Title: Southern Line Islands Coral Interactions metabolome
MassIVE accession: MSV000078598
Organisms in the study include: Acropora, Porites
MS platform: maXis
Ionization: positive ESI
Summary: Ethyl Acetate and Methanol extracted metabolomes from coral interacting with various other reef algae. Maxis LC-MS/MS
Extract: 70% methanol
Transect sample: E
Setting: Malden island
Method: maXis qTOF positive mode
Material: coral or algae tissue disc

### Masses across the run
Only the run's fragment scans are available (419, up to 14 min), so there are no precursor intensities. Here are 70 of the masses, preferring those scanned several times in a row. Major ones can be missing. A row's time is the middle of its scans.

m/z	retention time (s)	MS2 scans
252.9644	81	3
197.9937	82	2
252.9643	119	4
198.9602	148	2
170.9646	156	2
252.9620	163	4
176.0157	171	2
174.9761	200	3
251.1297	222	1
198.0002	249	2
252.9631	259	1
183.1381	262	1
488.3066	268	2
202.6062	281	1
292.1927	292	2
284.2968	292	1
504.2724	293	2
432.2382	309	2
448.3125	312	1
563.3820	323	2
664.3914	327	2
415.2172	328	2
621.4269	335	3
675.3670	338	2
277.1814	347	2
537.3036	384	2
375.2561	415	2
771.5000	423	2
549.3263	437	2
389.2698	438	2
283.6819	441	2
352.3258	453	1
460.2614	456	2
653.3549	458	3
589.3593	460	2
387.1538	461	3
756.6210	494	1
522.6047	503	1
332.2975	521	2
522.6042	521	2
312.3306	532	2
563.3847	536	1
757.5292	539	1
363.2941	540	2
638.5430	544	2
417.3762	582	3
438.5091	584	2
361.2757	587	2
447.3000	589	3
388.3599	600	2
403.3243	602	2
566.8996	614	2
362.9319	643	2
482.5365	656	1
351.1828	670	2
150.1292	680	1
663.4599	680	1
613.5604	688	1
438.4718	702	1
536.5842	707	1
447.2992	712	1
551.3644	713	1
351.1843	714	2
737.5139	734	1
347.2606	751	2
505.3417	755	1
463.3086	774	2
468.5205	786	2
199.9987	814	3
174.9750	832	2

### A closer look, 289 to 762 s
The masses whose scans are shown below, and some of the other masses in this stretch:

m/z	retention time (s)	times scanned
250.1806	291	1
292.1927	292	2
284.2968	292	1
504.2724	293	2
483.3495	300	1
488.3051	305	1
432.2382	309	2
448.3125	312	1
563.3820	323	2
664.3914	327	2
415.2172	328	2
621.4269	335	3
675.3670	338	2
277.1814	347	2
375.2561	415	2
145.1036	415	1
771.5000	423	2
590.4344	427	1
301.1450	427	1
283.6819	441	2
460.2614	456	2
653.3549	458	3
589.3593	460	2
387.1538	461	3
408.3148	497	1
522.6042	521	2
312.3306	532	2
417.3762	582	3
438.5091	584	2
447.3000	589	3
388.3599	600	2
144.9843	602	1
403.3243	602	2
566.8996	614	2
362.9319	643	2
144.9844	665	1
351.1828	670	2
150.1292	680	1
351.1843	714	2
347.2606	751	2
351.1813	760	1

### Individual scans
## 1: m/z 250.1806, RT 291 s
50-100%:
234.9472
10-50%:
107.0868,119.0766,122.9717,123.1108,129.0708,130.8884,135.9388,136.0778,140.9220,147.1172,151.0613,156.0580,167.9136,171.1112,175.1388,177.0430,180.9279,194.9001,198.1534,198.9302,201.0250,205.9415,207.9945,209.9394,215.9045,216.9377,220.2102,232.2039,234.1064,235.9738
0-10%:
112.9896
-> Tentative composition C15H24NO2+. Some main peaks are unassigned, so the spectrum may be mixed.

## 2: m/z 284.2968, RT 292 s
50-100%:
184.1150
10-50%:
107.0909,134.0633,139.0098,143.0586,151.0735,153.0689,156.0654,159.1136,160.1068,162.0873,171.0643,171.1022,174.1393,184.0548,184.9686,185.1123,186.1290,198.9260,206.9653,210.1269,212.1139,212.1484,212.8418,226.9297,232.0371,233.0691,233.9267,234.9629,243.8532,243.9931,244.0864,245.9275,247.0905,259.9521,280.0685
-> Tentative composition C18H38NO+. This scan alone may not settle the call. Some main peaks are unassigned, so the spectrum may be mixed.

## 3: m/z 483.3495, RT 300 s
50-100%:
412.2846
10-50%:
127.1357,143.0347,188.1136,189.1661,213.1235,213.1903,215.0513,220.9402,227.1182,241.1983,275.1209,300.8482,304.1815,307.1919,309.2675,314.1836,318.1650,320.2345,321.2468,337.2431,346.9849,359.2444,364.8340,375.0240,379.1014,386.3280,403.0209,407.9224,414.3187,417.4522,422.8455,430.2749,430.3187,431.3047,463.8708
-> Tentative composition C26H47N2O6+. This scan alone may not settle the call. Some main peaks are unassigned, so the spectrum may be mixed.

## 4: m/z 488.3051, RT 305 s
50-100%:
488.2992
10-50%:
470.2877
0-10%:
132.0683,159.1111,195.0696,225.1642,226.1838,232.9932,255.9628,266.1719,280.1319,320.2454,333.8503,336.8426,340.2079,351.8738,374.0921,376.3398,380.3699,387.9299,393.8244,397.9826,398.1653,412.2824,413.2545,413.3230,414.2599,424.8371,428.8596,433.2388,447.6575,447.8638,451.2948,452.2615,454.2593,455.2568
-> Tentative composition C26H43NNaO6+. This scan alone may not settle the call.

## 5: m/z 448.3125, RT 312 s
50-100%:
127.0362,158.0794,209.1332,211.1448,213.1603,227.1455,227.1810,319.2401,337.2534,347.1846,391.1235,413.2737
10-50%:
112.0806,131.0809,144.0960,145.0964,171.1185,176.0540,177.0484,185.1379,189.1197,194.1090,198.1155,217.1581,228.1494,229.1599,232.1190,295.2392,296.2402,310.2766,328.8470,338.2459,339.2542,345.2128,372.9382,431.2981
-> Tentatively glycocholic acid, CC(CCC(=O)NCC(=O)O)C1CCC2C3C(O)CC4CC(O)CCC4(C)C3CC(O)C12C (C26H43NO6, [M+H-H2O]+). This scan alone may not settle the call.
Ranked candidates for C26H43NO6 [M+H-H2O]+: 52% glycocholic acid, CC(CCC(=O)NCC(=O)O)C1CCC2C3C(O)CC4CC(O)CCC4(C)C3CC(O)C12C; 3% CC(CCC(=O)NCC(=O)O)C1CCC2C3(O)CCC4CC(O)CCC4(C)C3CC(O)C12C; 45% other
Peaks: 347.1846 C20H27O5+ (loss of C6H15N); 339.2542 C20H35O4+ (loss of C6H7NO); 338.2459 C23H32NO+; 337.2534 C24H33O+; 319.2401 C24H31+; 310.2766 C19H36NO2+ (loss of C7H6O3); 296.2402 C21H30N+ (loss of C5H12O5); 295.2392 C22H31+ (loss of C4H11NO5); 232.1190 C10H18NO5+; 229.1599 C16H21O+; 227.1810 C17H23+; 227.1455 C16H19O+; 217.1581 C15H21O+; 209.1332 C16H17+; 176.0540 C6H10NO5+; 171.1185 C13H15+; 158.0794 C7H12NO3+

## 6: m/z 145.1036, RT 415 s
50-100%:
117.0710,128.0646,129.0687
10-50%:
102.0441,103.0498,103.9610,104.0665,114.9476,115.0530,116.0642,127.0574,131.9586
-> Tentative composition C11H13+. This spectrum alone may not be enough to confirm it. Some main peaks are unassigned, so the spectrum may be mixed.

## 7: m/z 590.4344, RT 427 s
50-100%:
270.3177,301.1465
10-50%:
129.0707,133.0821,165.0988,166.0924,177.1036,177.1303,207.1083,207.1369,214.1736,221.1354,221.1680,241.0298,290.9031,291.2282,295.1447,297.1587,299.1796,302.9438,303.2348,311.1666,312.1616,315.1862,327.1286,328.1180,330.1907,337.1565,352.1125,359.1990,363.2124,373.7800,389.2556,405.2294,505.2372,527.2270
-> Tentative composition C31H60NO9+. This scan alone may not settle the call.

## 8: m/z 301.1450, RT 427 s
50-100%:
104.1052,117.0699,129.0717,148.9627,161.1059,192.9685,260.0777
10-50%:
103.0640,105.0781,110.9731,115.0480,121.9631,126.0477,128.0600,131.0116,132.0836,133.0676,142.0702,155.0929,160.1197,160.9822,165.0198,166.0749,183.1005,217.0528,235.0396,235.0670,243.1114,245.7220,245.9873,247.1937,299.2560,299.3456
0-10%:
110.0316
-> Tentative composition C16H22NaO4+. This ion alone may not settle the call. Some main peaks are unassigned, so the spectrum may be mixed.

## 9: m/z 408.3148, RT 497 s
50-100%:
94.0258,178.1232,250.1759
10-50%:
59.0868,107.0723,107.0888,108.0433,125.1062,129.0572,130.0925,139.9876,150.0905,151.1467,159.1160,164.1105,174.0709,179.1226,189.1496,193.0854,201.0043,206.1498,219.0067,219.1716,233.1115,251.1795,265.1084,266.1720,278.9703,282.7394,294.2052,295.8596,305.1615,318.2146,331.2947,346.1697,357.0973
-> Tentative composition C24H42NO4+. This scan alone may not settle the call. Some main peaks are unassigned, so the spectrum may be mixed.

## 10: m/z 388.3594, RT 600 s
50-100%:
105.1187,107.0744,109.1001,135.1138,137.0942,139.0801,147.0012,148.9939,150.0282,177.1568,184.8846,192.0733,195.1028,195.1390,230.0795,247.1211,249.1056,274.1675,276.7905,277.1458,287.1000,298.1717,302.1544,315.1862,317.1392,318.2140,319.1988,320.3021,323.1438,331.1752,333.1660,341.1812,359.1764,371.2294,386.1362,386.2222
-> Tentative composition C24H47NNaO+. This ion alone may not settle the call. Some main peaks are unassigned, so the spectrum may be mixed.

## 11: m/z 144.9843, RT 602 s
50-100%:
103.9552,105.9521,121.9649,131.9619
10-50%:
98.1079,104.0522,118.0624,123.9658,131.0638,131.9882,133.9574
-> Tentative composition C5H2N2NaS+. This spectrum alone may not be enough to confirm it. Some main peaks are unassigned, so the spectrum may be mixed.

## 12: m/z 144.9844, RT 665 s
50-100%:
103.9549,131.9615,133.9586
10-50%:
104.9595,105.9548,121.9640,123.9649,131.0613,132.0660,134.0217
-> Likely inorganic or metal-containing ion.

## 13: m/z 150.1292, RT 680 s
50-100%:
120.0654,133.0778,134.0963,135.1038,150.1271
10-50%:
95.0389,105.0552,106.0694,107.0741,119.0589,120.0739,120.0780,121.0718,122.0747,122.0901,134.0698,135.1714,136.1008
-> Tentative composition C10H16N+. This scan alone may not settle the call. Some main peaks are unassigned, so the spectrum may be mixed.

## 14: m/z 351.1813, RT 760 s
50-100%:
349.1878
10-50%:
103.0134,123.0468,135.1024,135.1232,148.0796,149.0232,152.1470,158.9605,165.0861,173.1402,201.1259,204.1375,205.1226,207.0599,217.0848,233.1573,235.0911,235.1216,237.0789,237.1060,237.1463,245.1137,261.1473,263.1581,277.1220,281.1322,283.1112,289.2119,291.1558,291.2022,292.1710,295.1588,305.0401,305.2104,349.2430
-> Tentative composition C17H28NaO6+. This spectrum alone may not be enough to confirm it. Some main peaks are unassigned, so the spectrum may be mixed.

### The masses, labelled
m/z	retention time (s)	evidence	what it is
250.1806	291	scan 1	tentatively C15H24NO2+ (the spectrum may be mixed)
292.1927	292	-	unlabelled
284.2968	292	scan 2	tentatively C18H38NO+ (the spectrum may be mixed)
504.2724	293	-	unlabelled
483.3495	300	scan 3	tentatively C26H47N2O6+ (the spectrum may be mixed)
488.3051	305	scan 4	tentatively C26H43NNaO6+
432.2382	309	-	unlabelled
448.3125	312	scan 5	tentatively glycocholic acid, C26H43NO6 [M+H-H2O]+
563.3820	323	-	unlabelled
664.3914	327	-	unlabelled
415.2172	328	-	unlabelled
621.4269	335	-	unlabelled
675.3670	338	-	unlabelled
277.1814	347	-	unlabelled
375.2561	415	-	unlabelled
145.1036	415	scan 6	tentatively C11H13+ (the spectrum may be mixed)
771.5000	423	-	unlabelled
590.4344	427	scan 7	tentatively C31H60NO9+
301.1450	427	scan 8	tentatively C16H22NaO4+ (the spectrum may be mixed)
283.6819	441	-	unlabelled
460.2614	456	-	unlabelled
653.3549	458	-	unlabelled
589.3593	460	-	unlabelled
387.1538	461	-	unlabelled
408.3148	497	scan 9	tentatively C24H42NO4+ (the spectrum may be mixed)
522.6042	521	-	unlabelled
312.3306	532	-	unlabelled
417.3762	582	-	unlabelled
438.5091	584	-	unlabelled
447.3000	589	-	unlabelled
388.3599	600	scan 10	tentatively C24H47NNaO+ (the spectrum may be mixed)
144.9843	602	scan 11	tentatively C5H2N2NaS+ (the spectrum may be mixed)
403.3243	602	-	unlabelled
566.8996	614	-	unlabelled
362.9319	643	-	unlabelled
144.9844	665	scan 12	probably an inorganic or metal-containing ion
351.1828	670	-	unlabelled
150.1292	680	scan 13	tentatively C10H16N+ (the spectrum may be mixed)
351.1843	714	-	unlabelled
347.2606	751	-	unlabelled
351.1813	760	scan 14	tentatively C17H28NaO6+ (the spectrum may be mixed)